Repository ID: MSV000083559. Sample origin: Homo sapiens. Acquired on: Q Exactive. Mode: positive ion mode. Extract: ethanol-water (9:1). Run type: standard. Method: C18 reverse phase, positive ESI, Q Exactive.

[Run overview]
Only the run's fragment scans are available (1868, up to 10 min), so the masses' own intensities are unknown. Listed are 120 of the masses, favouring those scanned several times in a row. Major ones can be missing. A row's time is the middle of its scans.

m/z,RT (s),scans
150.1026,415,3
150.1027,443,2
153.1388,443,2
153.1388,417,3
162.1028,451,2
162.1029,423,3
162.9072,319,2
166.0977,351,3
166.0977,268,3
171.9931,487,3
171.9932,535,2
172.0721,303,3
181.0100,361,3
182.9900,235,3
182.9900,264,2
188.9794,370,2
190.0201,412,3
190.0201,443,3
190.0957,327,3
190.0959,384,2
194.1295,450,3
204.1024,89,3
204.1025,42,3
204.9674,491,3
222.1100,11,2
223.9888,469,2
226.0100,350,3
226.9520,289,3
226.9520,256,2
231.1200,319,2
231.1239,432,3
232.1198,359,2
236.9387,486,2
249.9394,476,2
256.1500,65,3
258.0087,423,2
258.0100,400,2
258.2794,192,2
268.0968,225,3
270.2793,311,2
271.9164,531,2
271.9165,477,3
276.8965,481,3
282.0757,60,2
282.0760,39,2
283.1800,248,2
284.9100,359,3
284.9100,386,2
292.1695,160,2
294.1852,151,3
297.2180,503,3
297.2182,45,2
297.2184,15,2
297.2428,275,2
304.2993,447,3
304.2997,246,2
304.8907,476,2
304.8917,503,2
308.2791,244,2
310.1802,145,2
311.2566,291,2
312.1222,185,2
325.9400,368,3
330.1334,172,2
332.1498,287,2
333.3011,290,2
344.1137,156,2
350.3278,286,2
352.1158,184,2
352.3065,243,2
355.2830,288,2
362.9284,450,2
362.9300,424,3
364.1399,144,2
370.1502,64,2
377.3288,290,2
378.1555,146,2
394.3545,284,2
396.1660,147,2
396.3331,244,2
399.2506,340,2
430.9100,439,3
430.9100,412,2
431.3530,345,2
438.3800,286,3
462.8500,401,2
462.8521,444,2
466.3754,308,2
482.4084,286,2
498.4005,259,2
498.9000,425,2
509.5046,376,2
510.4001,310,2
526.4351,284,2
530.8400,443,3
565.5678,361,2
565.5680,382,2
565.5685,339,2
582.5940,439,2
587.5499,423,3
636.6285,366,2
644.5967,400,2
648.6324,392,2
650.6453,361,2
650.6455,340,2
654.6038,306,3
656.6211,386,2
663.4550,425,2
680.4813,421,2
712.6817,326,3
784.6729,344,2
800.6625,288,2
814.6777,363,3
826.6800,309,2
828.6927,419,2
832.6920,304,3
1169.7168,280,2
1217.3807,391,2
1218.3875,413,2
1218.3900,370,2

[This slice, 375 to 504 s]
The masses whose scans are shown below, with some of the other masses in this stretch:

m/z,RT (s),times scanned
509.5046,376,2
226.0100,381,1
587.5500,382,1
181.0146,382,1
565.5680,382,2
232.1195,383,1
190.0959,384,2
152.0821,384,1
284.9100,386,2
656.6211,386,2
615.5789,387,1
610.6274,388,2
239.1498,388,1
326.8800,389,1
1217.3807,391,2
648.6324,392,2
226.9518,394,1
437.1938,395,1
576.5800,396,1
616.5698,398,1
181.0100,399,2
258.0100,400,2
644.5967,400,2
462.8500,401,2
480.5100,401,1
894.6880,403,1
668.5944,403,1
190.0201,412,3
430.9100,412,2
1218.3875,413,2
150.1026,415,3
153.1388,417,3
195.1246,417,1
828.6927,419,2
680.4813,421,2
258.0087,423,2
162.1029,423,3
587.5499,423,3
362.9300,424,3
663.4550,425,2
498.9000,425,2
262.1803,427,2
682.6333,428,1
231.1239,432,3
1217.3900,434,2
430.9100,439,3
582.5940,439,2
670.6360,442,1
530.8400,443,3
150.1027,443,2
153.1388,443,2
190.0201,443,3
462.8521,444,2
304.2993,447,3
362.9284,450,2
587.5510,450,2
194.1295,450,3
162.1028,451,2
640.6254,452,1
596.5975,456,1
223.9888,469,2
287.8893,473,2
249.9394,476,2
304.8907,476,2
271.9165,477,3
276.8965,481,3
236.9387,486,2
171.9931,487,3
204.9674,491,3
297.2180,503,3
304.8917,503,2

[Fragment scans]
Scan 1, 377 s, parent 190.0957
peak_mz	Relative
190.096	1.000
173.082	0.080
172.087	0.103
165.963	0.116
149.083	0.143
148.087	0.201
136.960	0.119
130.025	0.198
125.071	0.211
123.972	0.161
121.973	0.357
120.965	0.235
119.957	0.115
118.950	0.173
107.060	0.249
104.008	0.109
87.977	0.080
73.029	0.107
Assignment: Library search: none. No formula scored well. Low-mass fragments fit 107.060 C6H7N2+.

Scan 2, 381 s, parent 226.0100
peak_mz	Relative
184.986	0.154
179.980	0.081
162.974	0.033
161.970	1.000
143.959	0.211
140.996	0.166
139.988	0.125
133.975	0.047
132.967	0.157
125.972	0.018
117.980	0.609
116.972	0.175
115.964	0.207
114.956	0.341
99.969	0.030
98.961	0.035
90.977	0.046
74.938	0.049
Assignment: Reads as inorganic or metal-containing ion.

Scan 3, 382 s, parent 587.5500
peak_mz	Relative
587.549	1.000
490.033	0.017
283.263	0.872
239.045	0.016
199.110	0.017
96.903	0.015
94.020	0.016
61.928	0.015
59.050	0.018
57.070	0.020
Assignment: Tentative composition C36H72N2NaO2+. This ion alone may not settle the call.
Peaks: 283.263 C18H35O2+; 587.549 C36H72N2NaO2+ precursor

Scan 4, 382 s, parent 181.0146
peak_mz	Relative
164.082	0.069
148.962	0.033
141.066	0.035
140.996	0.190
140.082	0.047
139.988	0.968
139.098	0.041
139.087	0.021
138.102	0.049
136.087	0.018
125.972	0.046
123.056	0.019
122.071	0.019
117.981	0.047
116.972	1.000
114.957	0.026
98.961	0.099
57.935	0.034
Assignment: Reads as nickel adduct ion (NiC6H9N3+).

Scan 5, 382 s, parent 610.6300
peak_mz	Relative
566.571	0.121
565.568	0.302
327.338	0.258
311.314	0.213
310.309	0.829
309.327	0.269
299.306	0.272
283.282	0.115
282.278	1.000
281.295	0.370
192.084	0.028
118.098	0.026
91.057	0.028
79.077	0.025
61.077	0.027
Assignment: Tentative composition C38H80N3O2+. This ion alone may not settle the call.
Peaks: 281.295 C18H37N2+; 282.278 C18H36NO+; 299.306 C18H39N2O+; 309.327 C20H41N2+; 310.309 C20H40NO+; 327.338 C20H43N2O+; 565.568 C36H73N2O2+ (C2H7N lost)

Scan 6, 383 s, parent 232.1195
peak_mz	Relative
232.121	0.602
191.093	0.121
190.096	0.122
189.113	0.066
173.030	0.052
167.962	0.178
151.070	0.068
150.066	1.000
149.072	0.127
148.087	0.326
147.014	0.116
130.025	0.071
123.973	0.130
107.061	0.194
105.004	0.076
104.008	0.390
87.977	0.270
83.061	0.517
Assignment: Likely formula C11H13N5O ([M+H]+, ion C11H14N5O+). This scan alone may not settle the call.
Peaks: 83.061 C4H7N2+; 107.061 C6H7N2+; 148.087 C8H10N3+ (C3H4N2O lost); 149.072 C8H9N2O+ (C3H5N3 lost); 150.066 C7H8N3O+ (C4H6N2 lost); 189.113 C10H13N4+ (HNCO lost); 191.093 C9H11N4O+ (C2H3N lost); 232.121 C11H14N5O+ precursor

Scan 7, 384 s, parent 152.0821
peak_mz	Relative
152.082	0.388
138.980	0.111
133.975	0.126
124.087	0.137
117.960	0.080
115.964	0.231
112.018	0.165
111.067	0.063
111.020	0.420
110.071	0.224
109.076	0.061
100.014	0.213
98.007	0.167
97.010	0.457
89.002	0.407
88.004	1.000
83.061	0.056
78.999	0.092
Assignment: Tentative composition C7H10N3O+. This scan alone may not settle the call.

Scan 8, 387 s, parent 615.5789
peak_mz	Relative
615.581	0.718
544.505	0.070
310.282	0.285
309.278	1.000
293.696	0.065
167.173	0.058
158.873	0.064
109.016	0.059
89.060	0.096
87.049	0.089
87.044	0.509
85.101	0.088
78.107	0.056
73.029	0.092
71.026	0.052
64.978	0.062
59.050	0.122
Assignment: Tentatively CCCCCCCCCCCCCCCCCC(=O)NCCNC(=O)CCCCCCCCCCCCCCCCC or a related isomer (C38H76N2O2, [M+Na]+). Likely class: Fatty Acyls. This ion alone may not settle the call.
Peaks: 59.050 C3H7O+; 73.029 C3H5O2+; 85.101 C6H13+; 87.044 C4H7O2+; 544.505 C34H67NNaO2+ (C4H9N lost); 615.581 C38H76N2NaO2+ precursor

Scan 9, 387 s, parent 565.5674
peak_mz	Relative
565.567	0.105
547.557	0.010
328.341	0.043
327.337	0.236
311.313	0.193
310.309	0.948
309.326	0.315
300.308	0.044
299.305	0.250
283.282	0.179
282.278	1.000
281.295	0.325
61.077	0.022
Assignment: [M+H]+ of C36H72N2O2; probably N-[2-(hexadecanoylamino)ethyl]octadecanamide, CCCCCCCCCCCCCCCCCC(=O)NCCNC(=O)CCCCCCCCCCCCCCC or a near isomer. Likely class: Fatty Acyls.
Peaks: 281.295 C18H37N2+; 282.278 C18H36NO+; 299.305 C18H39N2O+; 309.326 C20H41N2+; 310.309 C20H40NO+; 327.337 C20H43N2O+; 565.567 C36H73N2O2+ precursor

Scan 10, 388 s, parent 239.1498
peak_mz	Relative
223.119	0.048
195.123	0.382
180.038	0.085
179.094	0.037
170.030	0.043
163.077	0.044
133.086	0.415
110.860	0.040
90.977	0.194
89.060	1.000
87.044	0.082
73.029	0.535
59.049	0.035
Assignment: Likely pentaethylene glycol, OCCOCCOCCOCCOCCO (C10H22O6, [M+H]+). Likely class: Organooxygen compounds.
Peaks: 73.029 C3H5O2+; 87.044 C4H7O2+; 89.060 C4H9O2+; 133.086 C6H13O3+; 195.123 C8H19O5+ (C2H4O lost); 223.119 C9H19O6+ (CH4 lost)
Structure candidates for C10H22O6 [M+H]+, most likely first: pentaethylene glycol, OCCOCCOCCOCCOCCO, p=86%; something else, p=14%

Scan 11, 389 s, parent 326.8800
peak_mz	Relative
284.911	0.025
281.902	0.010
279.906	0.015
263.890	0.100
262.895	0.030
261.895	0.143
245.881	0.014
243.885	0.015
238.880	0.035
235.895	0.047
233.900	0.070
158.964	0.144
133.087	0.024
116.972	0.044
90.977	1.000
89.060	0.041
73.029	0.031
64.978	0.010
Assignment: Reads as inorganic or metal-containing ion.

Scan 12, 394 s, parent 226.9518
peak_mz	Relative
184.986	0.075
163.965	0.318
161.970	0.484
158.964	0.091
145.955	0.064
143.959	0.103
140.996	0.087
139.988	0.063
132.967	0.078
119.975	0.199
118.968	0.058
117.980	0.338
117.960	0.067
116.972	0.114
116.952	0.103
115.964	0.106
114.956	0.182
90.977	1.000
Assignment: Reads as salt cluster ion.

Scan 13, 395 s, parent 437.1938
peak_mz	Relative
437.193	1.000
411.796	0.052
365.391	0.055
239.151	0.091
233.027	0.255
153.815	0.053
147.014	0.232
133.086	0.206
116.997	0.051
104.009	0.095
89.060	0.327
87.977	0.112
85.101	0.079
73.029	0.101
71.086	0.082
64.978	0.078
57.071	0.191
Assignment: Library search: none. No formula scored well. Low-mass fragments fit 89.060 C4H9O2+, 85.101 C6H13+, 73.029 C3H5O2+, 71.086 C5H11+, 57.071 C4H9+.

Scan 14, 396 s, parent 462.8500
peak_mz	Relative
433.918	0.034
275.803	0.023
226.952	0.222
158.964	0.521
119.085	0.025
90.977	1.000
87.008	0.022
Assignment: Reads as salt cluster ion (C4H8O10Cl2Na6K+).

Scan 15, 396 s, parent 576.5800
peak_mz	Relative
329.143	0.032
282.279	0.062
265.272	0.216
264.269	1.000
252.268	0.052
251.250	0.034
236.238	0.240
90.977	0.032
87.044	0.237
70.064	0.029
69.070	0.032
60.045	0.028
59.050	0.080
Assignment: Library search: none. No formula scored well. Low-mass fragments fit 87.044 C4H7O2+, 59.050 C3H7O+.

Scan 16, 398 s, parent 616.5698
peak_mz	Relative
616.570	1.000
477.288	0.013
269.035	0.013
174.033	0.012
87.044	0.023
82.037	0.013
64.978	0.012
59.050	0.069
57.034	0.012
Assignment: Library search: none. Tentative formulas, best first: C40H74NO3+, score 0.27. Low-mass fragments fit 87.044 C4H7O2+, 59.050 C3H7O+, 57.034 C3H5O+.

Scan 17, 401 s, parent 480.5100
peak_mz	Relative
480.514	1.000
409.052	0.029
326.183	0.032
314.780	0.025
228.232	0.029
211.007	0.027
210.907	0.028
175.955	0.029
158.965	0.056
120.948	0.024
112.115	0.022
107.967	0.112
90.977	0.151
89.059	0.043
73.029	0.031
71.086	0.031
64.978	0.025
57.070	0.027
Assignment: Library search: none. No formula scored well. Low-mass fragments fit 89.059 C4H9O2+, 73.029 C3H5O2+, 71.086 C5H11+, 57.070 C4H9+.

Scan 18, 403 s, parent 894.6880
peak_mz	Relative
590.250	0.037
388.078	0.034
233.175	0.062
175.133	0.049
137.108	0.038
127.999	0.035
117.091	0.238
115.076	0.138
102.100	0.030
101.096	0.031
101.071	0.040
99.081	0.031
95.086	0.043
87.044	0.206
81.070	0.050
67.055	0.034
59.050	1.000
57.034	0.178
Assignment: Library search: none. No formula scored well. Low-mass fragments fit 87.044 C4H7O2+, 81.070 C6H9+, 59.050 C3H7O+, 57.034 C3H5O+.

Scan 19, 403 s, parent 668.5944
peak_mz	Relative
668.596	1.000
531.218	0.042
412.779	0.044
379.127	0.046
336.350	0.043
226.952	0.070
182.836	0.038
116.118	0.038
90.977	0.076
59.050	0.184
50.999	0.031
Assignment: Composition C42H79NNaO3+; not identified further. This ion alone may not settle the call.

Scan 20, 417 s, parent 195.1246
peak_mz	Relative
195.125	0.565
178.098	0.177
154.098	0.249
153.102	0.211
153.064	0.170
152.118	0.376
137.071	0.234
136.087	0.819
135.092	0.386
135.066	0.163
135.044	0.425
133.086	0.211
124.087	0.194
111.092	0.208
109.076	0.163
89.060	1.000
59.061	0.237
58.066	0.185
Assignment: Composition C9H15N4O+; not identified further. This ion alone may not settle the call.
Peaks: 58.066 C3H8N+; 59.061 C2H7N2+; 109.076 C6H9N2+ (C3H6N2O lost); 111.092 C6H11N2+ (C3H4N2O lost); 124.087 C6H10N3+ (C3H5NO lost); 135.066 C6H7N4+ (C3H8O lost); 135.092 C8H11N2+ (CH4N2O lost); 136.087 C7H10N3+ (C2H5NO lost); 137.071 C7H9N2O+ (C2H6N2 lost); 152.118 C8H14N3+ (HNCO lost); 153.102 C8H13N2O+ (CH2N2 lost); 154.098 C7H12N3O+ (C2H3N lost); 178.098 C9H12N3O+ (NH3 lost); 195.125 C9H15N4O+ precursor

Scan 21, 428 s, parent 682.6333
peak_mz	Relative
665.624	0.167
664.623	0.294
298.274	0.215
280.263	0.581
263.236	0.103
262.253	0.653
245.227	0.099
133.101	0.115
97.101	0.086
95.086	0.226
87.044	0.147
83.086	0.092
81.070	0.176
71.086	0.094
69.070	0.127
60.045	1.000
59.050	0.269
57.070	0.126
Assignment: Composition C42H84NO5+; not identified further.
Peaks: 57.070 C4H9+; 59.050 C3H7O+; 60.045 C2H6NO+; 69.070 C5H9+; 71.086 C5H11+; 81.070 C6H9+; 83.086 C6H11+; 87.044 C4H7O2+; 95.086 C7H11+; 97.101 C7H13+; 133.101 C10H13+; 245.227 C18H29+; 262.253 C18H32N+; 263.236 C18H31O+; 280.263 C18H34NO+; 298.274 C18H36NO2+; 664.623 C42H82NO4+ (H2O lost)

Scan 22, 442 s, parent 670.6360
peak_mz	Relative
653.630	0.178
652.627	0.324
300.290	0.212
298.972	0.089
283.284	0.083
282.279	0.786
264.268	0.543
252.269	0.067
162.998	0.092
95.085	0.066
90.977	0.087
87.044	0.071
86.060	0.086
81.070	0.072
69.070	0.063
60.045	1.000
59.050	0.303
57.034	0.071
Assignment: Composition C41H84NO5+; not identified further. Likely class: Sphingolipids.
Peaks: 57.034 C3H5O+; 59.050 C3H7O+; 60.045 C2H6NO+; 69.070 C5H9+; 81.070 C6H9+; 86.060 C4H8NO+; 87.044 C4H7O2+; 95.085 C7H11+; 252.269 C17H34N+; 264.268 C18H34N+; 282.279 C18H36NO+; 300.290 C18H38NO2+; 652.627 C41H82NO4+ (H2O lost)

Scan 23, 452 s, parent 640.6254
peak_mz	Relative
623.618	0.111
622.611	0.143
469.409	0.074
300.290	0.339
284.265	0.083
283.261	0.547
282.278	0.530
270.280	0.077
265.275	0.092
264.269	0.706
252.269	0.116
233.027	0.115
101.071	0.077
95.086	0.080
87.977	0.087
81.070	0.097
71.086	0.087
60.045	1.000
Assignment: Likely formula C40H81NO4 ([M+H]+, ion C40H82NO4+). Likely class: Sphingolipids.
Peaks: 60.045 C2H6NO+; 71.086 C5H11+; 81.070 C6H9+; 95.086 C7H11+; 252.269 C17H34N+; 264.269 C18H34N+; 270.280 C17H36NO+; 282.278 C18H36NO+; 300.290 C18H38NO2+; 622.611 C40H80NO3+ (H2O lost)

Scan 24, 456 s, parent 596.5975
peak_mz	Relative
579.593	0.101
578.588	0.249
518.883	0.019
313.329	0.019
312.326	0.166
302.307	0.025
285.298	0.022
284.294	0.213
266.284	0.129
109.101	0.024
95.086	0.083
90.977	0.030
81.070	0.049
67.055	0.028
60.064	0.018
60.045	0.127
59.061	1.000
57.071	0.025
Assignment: Composition C38H78NO3+; not identified further. Much of the strong signal is not assigned to this ion.

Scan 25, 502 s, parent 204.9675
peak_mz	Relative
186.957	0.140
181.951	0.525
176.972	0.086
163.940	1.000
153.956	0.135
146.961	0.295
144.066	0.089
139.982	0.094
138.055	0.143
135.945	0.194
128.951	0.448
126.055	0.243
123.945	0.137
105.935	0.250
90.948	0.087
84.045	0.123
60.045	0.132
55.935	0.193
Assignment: Reads as inorganic or metal-containing ion.

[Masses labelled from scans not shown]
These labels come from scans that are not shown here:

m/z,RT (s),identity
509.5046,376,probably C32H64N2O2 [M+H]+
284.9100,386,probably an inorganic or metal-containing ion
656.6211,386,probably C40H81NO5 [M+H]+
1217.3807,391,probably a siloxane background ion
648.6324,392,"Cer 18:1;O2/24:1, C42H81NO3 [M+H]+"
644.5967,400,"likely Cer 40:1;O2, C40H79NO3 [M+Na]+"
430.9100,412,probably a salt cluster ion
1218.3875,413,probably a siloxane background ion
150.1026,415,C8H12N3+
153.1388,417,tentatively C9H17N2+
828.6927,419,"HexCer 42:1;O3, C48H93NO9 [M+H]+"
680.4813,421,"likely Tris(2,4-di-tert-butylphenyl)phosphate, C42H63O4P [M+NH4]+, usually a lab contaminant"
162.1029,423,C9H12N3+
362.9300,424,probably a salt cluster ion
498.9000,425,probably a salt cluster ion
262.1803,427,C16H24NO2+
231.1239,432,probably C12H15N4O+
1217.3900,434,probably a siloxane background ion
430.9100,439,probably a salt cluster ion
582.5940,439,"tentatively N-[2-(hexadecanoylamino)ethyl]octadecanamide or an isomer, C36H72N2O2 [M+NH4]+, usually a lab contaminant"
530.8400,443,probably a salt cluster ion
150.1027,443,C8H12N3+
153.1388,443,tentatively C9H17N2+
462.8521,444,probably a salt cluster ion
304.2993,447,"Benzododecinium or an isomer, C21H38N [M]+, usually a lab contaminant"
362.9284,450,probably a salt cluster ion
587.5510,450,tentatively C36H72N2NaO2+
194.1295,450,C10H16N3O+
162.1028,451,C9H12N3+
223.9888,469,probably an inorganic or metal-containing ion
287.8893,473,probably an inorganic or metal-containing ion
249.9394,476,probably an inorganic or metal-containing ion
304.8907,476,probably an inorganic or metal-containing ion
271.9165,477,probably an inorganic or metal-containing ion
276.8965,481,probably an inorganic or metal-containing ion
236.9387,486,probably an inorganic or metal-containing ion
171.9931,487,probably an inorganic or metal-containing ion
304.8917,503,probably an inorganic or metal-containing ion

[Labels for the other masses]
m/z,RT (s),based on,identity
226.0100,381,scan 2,probably an inorganic or metal-containing ion
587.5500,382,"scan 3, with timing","probably [M+Na]+ of the molecule that gives 565.5680 (likely N-[2-(hexadecanoylamino)ethyl]octadecanamide or an isomer), usually a lab contaminant"
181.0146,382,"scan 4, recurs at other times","probably a nickel adduct ion (perhaps background, or a peak's tail)"
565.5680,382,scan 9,"likely N-[2-(hexadecanoylamino)ethyl]octadecanamide or an isomer, C36H72N2O2 [M+H]+, usually a lab contaminant"
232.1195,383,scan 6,probably C11H13N5O [M+H]+
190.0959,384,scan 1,unknown
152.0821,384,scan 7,tentatively C7H10N3O+
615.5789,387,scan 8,"tentatively CCCCCCCCCCCCCCCCCC(=O)NCCNC(=O)CCCCCCCCCCCCCCCCC or an isomer, C38H76N2O2 [M+Na]+, usually a lab contaminant"
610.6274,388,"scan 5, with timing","probably [M+NH4]+ of the molecule that gives 615.5789 (C38H76N2O2), usually a lab contaminant"
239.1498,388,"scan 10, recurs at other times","likely pentaethylene glycol, C10H22O6 [M+H]+, usually a lab contaminant (perhaps background, or a peak's tail)"
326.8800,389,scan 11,probably an inorganic or metal-containing ion
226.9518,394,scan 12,probably a salt cluster ion
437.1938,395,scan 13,unknown
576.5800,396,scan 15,unknown
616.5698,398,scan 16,unknown
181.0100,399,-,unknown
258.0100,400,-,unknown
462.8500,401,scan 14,probably a salt cluster ion
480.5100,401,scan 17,unknown
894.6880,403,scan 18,unknown
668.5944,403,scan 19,probably C42H79NNaO3+
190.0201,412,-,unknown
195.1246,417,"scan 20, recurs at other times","probably C9H15N4O+ (perhaps background, or a peak's tail)"
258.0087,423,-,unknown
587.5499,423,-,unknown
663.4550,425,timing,"probably [M+H]+ of the molecule that gives 680.4813 (likely Tris(2,4-di-tert-butylphenyl)phosphate), usually a lab contaminant"
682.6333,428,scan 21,C42H84NO5+
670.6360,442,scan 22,C41H84NO5+
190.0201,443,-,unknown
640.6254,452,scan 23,probably C40H81NO4 [M+H]+
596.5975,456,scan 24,probably C38H78NO3+ (the spectrum may be mixed)
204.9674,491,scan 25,probably an inorganic or metal-containing ion
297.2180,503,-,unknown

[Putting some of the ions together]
- At 382 s, 2 masses probably come from one molecule, likely N-[2-(hexadecanoylamino)ethyl]octadecanamide or an isomer (C36H72N2O2), usually a lab contaminant: 565.5680 [M+H]+ and 587.5500 [M+Na]+.
- At 387 s, 2 masses probably come from one molecule, tentatively CCCCCCCCCCCCCCCCCC(=O)NCCNC(=O)CCCCCCCCCCCCCCCCC or an isomer (C38H76N2O2), usually a lab contaminant: 615.5789 [M+Na]+ and 610.6274 [M+NH4]+.
- At 421 s, 2 masses probably come from one molecule, likely Tris(2,4-di-tert-butylphenyl)phosphate (C42H63O4P), usually a lab contaminant: 680.4813 [M+NH4]+ and 663.4550 [M+H]+.